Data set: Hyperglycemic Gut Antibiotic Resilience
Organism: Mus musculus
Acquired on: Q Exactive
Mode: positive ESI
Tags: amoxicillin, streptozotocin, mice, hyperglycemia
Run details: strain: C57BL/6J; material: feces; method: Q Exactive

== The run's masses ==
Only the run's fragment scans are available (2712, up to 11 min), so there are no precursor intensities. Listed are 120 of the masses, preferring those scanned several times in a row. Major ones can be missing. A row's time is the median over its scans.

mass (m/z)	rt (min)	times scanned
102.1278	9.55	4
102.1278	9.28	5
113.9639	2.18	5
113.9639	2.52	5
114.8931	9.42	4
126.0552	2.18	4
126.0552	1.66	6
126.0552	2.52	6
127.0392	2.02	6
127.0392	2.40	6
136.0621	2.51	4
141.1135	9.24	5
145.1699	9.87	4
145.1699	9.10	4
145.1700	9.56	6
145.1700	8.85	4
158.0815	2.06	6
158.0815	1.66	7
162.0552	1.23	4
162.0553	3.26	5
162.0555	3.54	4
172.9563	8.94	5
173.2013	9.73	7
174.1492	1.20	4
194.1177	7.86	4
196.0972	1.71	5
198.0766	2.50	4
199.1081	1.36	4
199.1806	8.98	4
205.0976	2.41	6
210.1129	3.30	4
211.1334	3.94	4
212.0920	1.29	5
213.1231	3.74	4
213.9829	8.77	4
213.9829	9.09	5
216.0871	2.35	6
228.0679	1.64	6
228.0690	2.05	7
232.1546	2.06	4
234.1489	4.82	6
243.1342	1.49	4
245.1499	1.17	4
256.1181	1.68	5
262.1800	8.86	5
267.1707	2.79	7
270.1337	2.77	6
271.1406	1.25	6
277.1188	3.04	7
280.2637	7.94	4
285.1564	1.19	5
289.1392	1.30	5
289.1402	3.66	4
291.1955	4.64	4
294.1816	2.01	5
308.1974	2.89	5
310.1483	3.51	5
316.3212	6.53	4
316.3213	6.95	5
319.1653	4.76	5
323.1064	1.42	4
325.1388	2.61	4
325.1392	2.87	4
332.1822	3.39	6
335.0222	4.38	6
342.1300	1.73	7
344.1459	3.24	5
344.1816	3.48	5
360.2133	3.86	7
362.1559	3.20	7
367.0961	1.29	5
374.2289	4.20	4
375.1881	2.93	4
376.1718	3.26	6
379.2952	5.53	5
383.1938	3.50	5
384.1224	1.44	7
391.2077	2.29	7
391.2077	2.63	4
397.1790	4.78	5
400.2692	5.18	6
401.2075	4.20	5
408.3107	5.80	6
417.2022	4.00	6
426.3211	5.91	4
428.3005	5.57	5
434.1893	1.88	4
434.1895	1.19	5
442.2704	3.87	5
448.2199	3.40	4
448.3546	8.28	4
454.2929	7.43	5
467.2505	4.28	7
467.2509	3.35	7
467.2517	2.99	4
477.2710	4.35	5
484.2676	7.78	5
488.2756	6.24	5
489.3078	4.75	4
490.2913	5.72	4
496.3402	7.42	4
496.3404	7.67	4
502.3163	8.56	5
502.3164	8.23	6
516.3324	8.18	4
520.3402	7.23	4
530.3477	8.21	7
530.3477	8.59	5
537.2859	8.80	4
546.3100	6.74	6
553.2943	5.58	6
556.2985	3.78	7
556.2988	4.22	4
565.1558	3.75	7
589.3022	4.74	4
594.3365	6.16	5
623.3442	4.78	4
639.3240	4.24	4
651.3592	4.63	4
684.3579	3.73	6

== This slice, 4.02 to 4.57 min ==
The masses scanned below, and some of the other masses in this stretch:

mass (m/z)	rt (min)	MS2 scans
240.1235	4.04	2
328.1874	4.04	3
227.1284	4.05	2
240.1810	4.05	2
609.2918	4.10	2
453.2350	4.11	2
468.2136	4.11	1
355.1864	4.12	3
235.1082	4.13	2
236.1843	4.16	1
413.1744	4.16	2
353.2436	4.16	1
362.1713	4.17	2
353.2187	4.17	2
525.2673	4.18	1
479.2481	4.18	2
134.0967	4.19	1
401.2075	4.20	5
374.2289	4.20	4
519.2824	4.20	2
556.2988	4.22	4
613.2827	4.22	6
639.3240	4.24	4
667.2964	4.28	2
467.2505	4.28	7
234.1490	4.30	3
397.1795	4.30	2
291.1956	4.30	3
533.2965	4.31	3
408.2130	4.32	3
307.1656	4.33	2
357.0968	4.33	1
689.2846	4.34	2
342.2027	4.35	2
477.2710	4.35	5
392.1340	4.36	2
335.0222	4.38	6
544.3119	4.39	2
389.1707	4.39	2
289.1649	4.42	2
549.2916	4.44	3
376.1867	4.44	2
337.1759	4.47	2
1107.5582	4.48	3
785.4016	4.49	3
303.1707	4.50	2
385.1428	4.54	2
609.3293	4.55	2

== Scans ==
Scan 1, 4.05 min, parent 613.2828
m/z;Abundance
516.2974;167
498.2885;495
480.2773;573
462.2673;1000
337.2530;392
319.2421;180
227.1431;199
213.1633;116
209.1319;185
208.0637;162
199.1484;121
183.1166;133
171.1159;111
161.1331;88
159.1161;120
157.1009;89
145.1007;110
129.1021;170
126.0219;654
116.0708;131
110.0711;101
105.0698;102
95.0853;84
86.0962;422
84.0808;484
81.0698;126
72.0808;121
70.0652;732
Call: The ion is C26H49N2O10S2+. Class: Steroids and steroid derivatives.
Peaks:
- 516.2974 = C26H46NO7S+ (loss of H3NO3S)
- 227.1431 = C16H19O+
- 213.1633 = C16H21+
- 208.0637 = C7H14NO4S+
- 199.1484 = C15H19+
- 183.1166 = C14H15+
- 171.1159 = C13H15+
- 161.1331 = C12H17+
- 159.1161 = C12H15+
- 157.1009 = C12H13+
- 145.1007 = C11H13+
- 129.1021 = C6H13N2O+
- 126.0219 = C2H8NO3S+
- 116.0708 = C5H10NO2+
- 105.0698 = C8H9+
- 95.0853 = C7H11+
- 86.0962 = C5H12N+
- 84.0808 = C5H10N+
- 81.0698 = C6H9+
- 72.0808 = C4H10N+
- 70.0652 = C4H8N+

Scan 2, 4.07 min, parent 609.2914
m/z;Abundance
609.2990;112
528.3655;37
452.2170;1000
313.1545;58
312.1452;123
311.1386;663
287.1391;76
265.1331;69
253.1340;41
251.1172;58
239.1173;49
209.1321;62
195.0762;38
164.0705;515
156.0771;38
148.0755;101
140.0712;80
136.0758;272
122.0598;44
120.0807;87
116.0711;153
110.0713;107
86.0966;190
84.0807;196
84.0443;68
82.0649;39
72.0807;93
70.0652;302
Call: Low-mass fragments fit 140.0712 C7H10NO2+, 136.0758 C8H10NO+, 120.0807 C8H10N+, 116.0711 C5H10NO2+, 110.0713 C5H8N3+, 86.0966 C5H12N+, 84.0807 C5H10N+, 84.0443 C4H6NO+, 72.0807 C4H10N+, 70.0652 C4H8N+. Commonly read as 136.0758 (tyrosine immonium), 86.0966 (leucine or isoleucine immonium), 84.0807 (lysine or pipecolate immonium), though other structures fit.

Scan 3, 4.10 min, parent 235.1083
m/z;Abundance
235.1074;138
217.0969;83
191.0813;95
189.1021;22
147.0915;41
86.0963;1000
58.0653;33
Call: Ion formula probably C12H15N2O3+. The call may need more than this one scan.

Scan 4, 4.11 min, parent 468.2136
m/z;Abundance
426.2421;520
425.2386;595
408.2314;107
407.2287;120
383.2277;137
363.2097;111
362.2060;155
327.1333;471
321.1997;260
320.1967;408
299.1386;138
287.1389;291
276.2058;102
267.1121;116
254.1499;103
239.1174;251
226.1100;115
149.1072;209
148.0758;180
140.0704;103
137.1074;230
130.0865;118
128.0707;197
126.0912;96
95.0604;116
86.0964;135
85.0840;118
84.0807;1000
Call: Low-mass fragments fit 149.1072 C9H13N2+, 140.0704 C7H10NO2+, 137.1074 C8H13N2+, 130.0865 C6H12NO2+, 128.0707 C6H10NO2+, 126.0912 C7H12NO+, 95.0604 C5H7N2+, 86.0964 C5H12N+, 84.0807 C5H10N+. Commonly read as 84.0807 (lysine or pipecolate immonium), though other structures fit.

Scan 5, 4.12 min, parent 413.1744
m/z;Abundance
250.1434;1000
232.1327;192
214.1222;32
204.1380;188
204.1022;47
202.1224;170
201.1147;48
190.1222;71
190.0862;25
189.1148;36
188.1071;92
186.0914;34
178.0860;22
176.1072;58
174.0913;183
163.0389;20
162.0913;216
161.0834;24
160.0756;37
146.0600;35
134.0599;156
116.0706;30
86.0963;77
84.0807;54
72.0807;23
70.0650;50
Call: Candidate ion formulas, none certain: C19H29N2O6S+, score 0.63; C22H26ClN4O2+, score 0.14. Top candidate: [M+H]+ of C19H28N2O6S. Under C19H29N2O6S+: assigned ions: 250.1434 C14H20NO3+, 232.1327 C14H18NO2+, 204.1380 C13H18NO+, 204.1022 C12H14NO2+, 202.1224 C13H16NO+, 190.1222 C12H16NO+, 188.1071 C12H14NO+, 176.1072 C11H14NO+, 174.0913 C11H12NO+, 162.0913 C10H12NO+, 134.0599 C8H8NO+, 86.0963 C5H12N+, 84.0807 C5H10N+, 70.0650 C4H8N+.

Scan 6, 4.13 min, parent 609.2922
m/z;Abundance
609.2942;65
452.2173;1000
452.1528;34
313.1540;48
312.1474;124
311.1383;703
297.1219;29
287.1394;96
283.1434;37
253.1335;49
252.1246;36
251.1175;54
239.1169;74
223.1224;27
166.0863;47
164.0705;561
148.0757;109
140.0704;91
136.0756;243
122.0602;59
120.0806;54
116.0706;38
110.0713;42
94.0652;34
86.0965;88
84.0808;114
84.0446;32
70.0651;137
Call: Low-mass fragments fit 140.0704 C7H10NO2+, 136.0756 C8H10NO+, 122.0602 C7H8NO+, 120.0806 C8H10N+, 86.0965 C5H12N+, 84.0808 C5H10N+, 70.0651 C4H8N+. Commonly read as 136.0756 (tyrosine immonium), though other structures fit.

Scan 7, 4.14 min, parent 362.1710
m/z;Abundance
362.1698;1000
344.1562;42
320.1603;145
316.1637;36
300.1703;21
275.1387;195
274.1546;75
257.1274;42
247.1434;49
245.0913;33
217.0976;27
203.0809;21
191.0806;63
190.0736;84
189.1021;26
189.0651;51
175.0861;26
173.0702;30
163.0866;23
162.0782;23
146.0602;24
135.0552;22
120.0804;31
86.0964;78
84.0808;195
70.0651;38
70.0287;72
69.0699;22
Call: Ion formula probably C18H24N3O5+.
Peaks:
- 362.1698 = C18H24N3O5+ precursor
- 320.1603 = C16H22N3O4+ (loss of C2H2O)
- 300.1703 = C17H22N3O2+ (loss of CH2O3)
- 275.1387 = C15H19N2O3+ (loss of C3H5NO2)
- 274.1546 = C15H20N3O2+ (loss of C3H4O3)
- 257.1274 = C15H17N2O2+
- 247.1434 = C14H19N2O2+
- 245.0913 = C13H13N2O3+
- 217.0976 = C12H13N2O2+
- 203.0809 = C11H11N2O2+
- 191.0806 = C10H11N2O2+
- 190.0736 = C10H10N2O2+•
- 189.1021 = C11H13N2O+
- 189.0651 = C10H9N2O2+
- 175.0861 = C10H11N2O+
- 173.0702 = C10H9N2O+
- 163.0866 = C9H11N2O+
- 162.0782 = C9H10N2O+•
- 146.0602 = C9H8NO+
- 135.0552 = C7H7N2O+
- 120.0804 = C8H10N+
- 86.0964 = C5H12N+
- 84.0808 = C5H10N+
- 70.0651 = C4H8N+
- 70.0287 = C3H4NO+
- 69.0699 = C5H9+

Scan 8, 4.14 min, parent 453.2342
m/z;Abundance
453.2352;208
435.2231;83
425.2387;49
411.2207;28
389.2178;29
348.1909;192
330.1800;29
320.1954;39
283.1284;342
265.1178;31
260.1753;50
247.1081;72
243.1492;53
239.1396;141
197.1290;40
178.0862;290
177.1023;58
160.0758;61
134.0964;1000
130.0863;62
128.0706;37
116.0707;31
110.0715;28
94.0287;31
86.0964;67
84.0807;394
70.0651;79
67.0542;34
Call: Ion formula probably C21H33N4O7+.
Peaks:
- 453.2352 = C21H33N4O7+ precursor
- 435.2231 = C21H31N4O6+ (loss of H2O)
- 425.2387 = C20H33N4O6+ (loss of CO)
- 348.1909 = C18H26N3O4+
- 283.1284 = C13H19N2O5+
- 260.1753 = C15H22N3O+
- 247.1081 = C13H15N2O3+
- 243.1492 = C15H19N2O+
- 239.1396 = C12H19N2O3+
- 178.0862 = C10H12NO2+
- 177.1023 = C10H13N2O+
- 160.0758 = C10H10NO+
- 134.0964 = C9H12N+
- 130.0863 = C6H12NO2+
- 86.0964 = C5H12N+
- 84.0807 = C5H10N+
- 70.0651 = C4H8N+

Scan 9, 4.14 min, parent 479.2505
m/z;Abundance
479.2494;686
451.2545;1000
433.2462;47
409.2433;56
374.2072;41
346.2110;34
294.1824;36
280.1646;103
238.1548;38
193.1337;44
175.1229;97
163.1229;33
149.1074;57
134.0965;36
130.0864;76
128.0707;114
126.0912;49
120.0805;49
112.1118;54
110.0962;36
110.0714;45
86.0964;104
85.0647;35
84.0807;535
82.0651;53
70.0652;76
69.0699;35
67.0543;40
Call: Ion formula probably C23H35N4O7+. The call may need more than this one scan.
Peaks:
- 479.2494 = C23H35N4O7+ precursor
- 451.2545 = C22H35N4O6+ (loss of CO)
- 433.2462 = C22H33N4O5+ (loss of CH2O2)
- 409.2433 = C20H33N4O5+ (loss of C3H2O2)
- 374.2072 = C20H28N3O4+
- 280.1646 = C14H22N3O3+
- 193.1337 = C11H17N2O+
- 175.1229 = C11H15N2+
- 149.1074 = C9H13N2+
- 130.0864 = C6H12NO2+
- 128.0707 = C6H10NO2+
- 126.0912 = C7H12NO+
- 120.0805 = C8H10N+
- 112.1118 = C7H14N+
- 110.0714 = C5H8N3+
- 86.0964 = C5H12N+
- 84.0807 = C5H10N+
- 82.0651 = C5H8N+
- 70.0652 = C4H8N+
- 67.0543 = C5H7+

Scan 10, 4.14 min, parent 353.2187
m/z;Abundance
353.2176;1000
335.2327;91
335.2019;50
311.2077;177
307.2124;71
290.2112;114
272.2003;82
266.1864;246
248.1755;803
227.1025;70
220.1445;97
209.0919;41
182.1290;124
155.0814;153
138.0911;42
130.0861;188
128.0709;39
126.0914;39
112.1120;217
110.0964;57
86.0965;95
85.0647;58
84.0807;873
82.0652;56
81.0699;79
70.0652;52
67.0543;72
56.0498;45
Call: Ion formula probably C17H29N4O4+.
Peaks:
- 353.2176 = C17H29N4O4+ precursor
- 311.2077 = C15H27N4O3+ (loss of C2H2O)
- 307.2124 = C16H27N4O2+ (loss of CH2O2)
- 290.2112 = C16H26N4O+•
- 266.1864 = C14H24N3O2+ (loss of C3H5NO2)
- 248.1755 = C14H22N3O+
- 227.1025 = C10H15N2O4+
- 220.1445 = C12H18N3O+
- 209.0919 = C10H13N2O3+
- 182.1290 = C9H16N3O+
- 155.0814 = C7H11N2O2+
- 138.0911 = C8H12NO+
- 130.0861 = C6H12NO2+
- 128.0709 = C6H10NO2+
- 126.0914 = C7H12NO+
- 112.1120 = C7H14N+
- 110.0964 = C7H12N+
- 86.0965 = C5H12N+
- 85.0647 = C5H9O+
- 84.0807 = C5H10N+
- 82.0652 = C5H8N+
- 81.0699 = C6H9+
- 70.0652 = C4H8N+
- 67.0543 = C5H7+
- 56.0498 = C3H6N+

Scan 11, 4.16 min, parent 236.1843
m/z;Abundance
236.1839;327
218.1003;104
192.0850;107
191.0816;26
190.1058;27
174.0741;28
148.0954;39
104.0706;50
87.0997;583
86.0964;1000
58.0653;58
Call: Ion C14H23N2O+, likely [M+H]+ of C14H22N2O; structure open. The selected precursor is its M+1 isotope peak.

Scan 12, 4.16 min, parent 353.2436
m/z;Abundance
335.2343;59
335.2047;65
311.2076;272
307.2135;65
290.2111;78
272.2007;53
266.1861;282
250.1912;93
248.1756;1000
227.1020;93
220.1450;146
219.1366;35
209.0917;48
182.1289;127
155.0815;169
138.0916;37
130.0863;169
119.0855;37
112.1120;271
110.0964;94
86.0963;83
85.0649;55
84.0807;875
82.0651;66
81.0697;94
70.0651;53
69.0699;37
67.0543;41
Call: Low-mass fragments fit 155.0815 C7H11N2O2+, 130.0863 C6H12NO2+, 112.1120 C7H14N+, 110.0964 C7H12N+, 86.0963 C5H12N+, 85.0649 C5H9O+, 84.0807 C5H10N+, 82.0651 C5H8N+, 81.0697 C6H9+, 70.0651 C4H8N+. Commonly read as 84.0807 (lysine or pipecolate immonium), though other structures fit.

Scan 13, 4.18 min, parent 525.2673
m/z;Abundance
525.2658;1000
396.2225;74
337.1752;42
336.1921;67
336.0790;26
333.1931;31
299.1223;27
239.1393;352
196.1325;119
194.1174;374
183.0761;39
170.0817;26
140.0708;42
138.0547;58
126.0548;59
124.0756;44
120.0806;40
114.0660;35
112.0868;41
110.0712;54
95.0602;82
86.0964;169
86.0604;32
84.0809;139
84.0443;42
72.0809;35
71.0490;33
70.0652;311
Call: Low-mass fragments fit 170.0817 C8H12NO3+, 140.0708 C7H10NO2+, 138.0547 C7H8NO2+, 126.0548 C6H8NO2+, 124.0756 C7H10NO+, 120.0806 C8H10N+, 114.0660 C4H8N3O+, 112.0868 C5H10N3+, 110.0712 C5H8N3+, 95.0602 C5H7N2+, 86.0964 C5H12N+, 86.0604 C4H8NO+, 84.0809 C5H10N+, 84.0443 C4H6NO+, 72.0809 C4H10N+, 71.0490 C4H7O+, 70.0652 C4H8N+. Commonly read as 86.0964 (leucine or isoleucine immonium), 84.0809 (lysine or pipecolate immonium), 70.0652 (proline immonium), though other structures fit. Candidate ion formulas, none certain: C23H37N6O8+, score 0.12.

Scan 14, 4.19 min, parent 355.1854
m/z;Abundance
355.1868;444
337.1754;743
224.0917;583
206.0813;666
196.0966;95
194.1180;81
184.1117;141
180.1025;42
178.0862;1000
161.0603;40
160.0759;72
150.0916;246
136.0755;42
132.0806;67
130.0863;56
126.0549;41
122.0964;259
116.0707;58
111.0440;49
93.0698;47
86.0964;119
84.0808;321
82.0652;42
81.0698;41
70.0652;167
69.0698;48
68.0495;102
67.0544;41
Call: Ion C17H27N2O6+, likely [M+H]+ of C17H26N2O6; structure open. Class: Carboxylic acids and derivatives.
Peaks:
- 355.1868 = C17H27N2O6+ precursor
- 337.1754 = C17H25N2O5+ (loss of H2O)
- 224.0917 = C11H14NO4+
- 206.0813 = C11H12NO3+
- 196.0966 = C10H14NO3+
- 194.1180 = C11H16NO2+
- 184.1117 = C13H14N+
- 180.1025 = C10H14NO2+
- 178.0862 = C10H12NO2+
- 161.0603 = C10H9O2+
- 160.0759 = C10H10NO+
- 150.0916 = C9H12NO+
- 136.0755 = C8H10NO+
- 132.0806 = C9H10N+
- 130.0863 = C6H12NO2+
- 126.0549 = C6H8NO2+
- 122.0964 = C8H12N+
- 116.0707 = C5H10NO2+
- 111.0440 = C6H7O2+
- 93.0698 = C7H9+
- 86.0964 = C5H12N+
- 84.0808 = C5H10N+
- 82.0652 = C5H8N+
- 81.0698 = C6H9+
- 70.0652 = C4H8N+
- 69.0698 = C5H9+
- 68.0495 = C4H6N+
- 67.0544 = C5H7+

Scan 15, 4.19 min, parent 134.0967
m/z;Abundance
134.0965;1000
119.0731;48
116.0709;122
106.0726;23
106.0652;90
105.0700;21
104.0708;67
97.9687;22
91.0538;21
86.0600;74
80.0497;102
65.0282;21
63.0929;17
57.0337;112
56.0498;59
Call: The ion is C9H12N+. Possibly formed in the source.

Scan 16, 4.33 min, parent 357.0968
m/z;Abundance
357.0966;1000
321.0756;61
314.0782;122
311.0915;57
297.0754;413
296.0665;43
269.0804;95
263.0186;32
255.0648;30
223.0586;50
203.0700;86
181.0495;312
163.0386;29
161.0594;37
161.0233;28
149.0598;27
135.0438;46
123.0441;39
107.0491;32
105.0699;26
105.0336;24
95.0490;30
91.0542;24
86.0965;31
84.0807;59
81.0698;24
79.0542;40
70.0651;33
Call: Precursor loses 2 H2O to 321.0756, CH2O2 to 311.0915, C2H4O2 to 297.0754. Low-mass fragments fit 123.0441 C7H7O2+, 107.0491 C7H7O+, 105.0699 C8H9+, 95.0490 C6H7O+, 91.0542 C7H7+, 86.0965 C5H12N+, 84.0807 C5H10N+, 81.0698 C6H9+, 79.0542 C6H7+, 70.0651 C4H8N+.

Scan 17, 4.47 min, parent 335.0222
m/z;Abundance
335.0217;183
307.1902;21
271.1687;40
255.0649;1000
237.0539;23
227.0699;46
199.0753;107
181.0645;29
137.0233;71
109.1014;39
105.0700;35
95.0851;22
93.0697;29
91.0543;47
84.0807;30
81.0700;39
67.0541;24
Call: Ion C15H11O7S+, likely [M+H]+ of C15H10O7S; structure open. Class: Isoflavonoids.
Peaks:
- 335.0217 = C15H11O7S+ precursor
- 255.0649 = C15H11O4+ (loss of SO3)
- 227.0699 = C14H11O3+
- 199.0753 = C13H11O2+
- 137.0233 = C7H5O3+
- 91.0543 = C7H7+
Ranked candidates for C15H10O7S [M+H]+:
- 0.19 [3-(4-hydroxyphenyl)-4-oxochromen-7-yl] hydrogen sulfate, O=c1c(-c2ccc(O)cc2)coc2cc(OS(=O)(=O)O)ccc12
- 0.12 Daidzein 4'-sulfate, O=c1c(-c2ccc(OS(=O)(=O)O)cc2)coc2cc(O)ccc12
- 0.69 not listed

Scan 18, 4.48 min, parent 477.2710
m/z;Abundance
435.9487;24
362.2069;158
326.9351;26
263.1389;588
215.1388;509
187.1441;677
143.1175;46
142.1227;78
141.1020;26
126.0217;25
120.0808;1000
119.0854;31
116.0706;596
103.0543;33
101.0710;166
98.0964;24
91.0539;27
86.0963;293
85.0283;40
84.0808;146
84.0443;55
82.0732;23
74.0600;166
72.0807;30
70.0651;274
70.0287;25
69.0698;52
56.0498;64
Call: Ion C24H37N4O6+, likely [M+H]+ of C24H36N4O6; structure open. Class: Polypeptides.
Peaks:
- 362.2069 = C19H28N3O4+
- 263.1389 = C14H19N2O3+
- 215.1388 = C10H19N2O3+
- 187.1441 = C9H19N2O2+
- 143.1175 = C7H15N2O+
- 142.1227 = C8H16NO+
- 120.0808 = C8H10N+
- 116.0706 = C5H10NO2+
- 101.0710 = C4H9N2O+
- 86.0963 = C5H12N+
- 85.0283 = C4H5O2+
- 84.0808 = C5H10N+
- 84.0443 = C4H6NO+
- 74.0600 = C3H8NO+
- 70.0651 = C4H8N+
- 69.0698 = C5H9+
- 56.0498 = C3H6N+
Ranked candidates for C24H36N4O6 [M+H]+:
- 0.19 CCC(C)C(NC(=O)C(N)C(C)O)C(=O)NC(Cc1ccccc1)C(=O)N1CCCC1C(=O)O (in silico)
- 0.03 CC(C)CC(NC(=O)C(N)C(C)O)C(=O)NC(Cc1ccccc1)C(=O)N1CCCC1C(=O)O (in silico)
- 0.78 not listed

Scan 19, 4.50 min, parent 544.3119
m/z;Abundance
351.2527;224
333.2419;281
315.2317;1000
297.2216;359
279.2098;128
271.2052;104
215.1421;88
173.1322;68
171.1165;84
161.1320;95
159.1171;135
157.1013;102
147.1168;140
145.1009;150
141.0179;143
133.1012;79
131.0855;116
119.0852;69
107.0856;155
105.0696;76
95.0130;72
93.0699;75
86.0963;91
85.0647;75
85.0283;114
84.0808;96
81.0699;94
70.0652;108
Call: Ion C27H46NO10+, likely [M+NH4]+ of C27H42O10; structure open. Class: Steroids and steroid derivatives.
Peaks:
- 351.2527 = C21H35O4+
- 333.2419 = C21H33O3+
- 315.2317 = C21H31O2+
- 297.2216 = C21H29O+
- 279.2098 = C21H27+
- 271.2052 = C19H27O+
- 215.1421 = C15H19O+
- 173.1322 = C13H17+
- 171.1165 = C13H15+
- 161.1320 = C12H17+
- 159.1171 = C12H15+
- 157.1013 = C12H13+
- 147.1168 = C11H15+
- 145.1009 = C11H13+
- 141.0179 = C6H5O4+
- 133.1012 = C10H13+
- 131.0855 = C10H11+
- 119.0852 = C9H11+
- 107.0856 = C8H11+
- 105.0696 = C8H9+
- 95.0130 = C5H3O2+
- 93.0699 = C7H9+
- 85.0647 = C5H9O+
- 85.0283 = C4H5O2+
- 81.0699 = C6H9+

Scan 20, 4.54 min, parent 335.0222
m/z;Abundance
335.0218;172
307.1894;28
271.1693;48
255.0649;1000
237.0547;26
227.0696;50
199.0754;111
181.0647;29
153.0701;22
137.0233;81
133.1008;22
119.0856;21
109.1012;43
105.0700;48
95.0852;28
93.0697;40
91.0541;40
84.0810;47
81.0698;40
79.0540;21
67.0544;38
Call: Ion C15H11O7S+, likely [M+H]+ of C15H10O7S; structure open.
Peaks:
- 335.0218 = C15H11O7S+ precursor
- 255.0649 = C15H11O4+ (loss of SO3)
- 227.0696 = C14H11O3+
- 199.0754 = C13H11O2+
- 137.0233 = C7H5O3+
- 91.0541 = C7H7+

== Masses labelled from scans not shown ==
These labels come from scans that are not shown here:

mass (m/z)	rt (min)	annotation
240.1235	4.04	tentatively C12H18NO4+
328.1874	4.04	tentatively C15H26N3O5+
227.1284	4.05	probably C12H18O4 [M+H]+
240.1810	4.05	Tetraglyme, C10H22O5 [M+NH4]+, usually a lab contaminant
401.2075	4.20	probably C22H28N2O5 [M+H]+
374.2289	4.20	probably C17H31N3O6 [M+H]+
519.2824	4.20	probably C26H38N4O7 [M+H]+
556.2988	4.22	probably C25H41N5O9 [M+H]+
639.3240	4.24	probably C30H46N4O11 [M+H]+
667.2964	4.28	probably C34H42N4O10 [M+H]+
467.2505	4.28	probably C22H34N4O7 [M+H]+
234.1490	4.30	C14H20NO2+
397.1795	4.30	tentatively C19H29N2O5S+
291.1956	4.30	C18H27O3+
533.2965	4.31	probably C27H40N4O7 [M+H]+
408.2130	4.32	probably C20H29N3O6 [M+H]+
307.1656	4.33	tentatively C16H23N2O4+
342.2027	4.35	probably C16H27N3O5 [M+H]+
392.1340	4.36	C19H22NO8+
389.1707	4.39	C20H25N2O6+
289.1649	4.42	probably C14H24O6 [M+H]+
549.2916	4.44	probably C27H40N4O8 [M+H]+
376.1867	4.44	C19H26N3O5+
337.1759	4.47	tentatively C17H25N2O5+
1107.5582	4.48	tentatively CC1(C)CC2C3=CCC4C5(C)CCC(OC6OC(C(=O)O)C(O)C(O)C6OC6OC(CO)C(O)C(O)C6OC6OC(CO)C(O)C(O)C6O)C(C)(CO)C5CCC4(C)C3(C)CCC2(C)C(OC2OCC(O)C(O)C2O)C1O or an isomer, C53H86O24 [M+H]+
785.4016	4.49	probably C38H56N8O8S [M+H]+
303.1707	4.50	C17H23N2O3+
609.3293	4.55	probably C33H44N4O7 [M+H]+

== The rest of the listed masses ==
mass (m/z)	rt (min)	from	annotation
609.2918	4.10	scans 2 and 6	unassigned
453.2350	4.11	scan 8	tentatively C21H33N4O7+
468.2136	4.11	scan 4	unassigned
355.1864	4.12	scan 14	probably C17H26N2O6 [M+H]+
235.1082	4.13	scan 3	tentatively C12H15N2O3+
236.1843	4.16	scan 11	perhaps an isotope peak of C14H23N2O+
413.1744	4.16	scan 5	unassigned
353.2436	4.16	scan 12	unassigned
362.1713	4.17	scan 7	tentatively C18H24N3O5+
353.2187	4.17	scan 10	tentatively C17H29N4O4+
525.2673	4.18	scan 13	unassigned
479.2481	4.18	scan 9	tentatively C23H35N4O7+
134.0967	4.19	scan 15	probably C9H12N+
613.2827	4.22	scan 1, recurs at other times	C26H49N2O10S2+ (perhaps background, or a peak's tail)
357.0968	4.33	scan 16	unassigned
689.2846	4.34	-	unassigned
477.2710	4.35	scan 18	probably C24H36N4O6 [M+H]+
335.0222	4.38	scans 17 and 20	probably C15H10O7S [M+H]+
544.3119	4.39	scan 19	probably C27H42O10 [M+NH4]+
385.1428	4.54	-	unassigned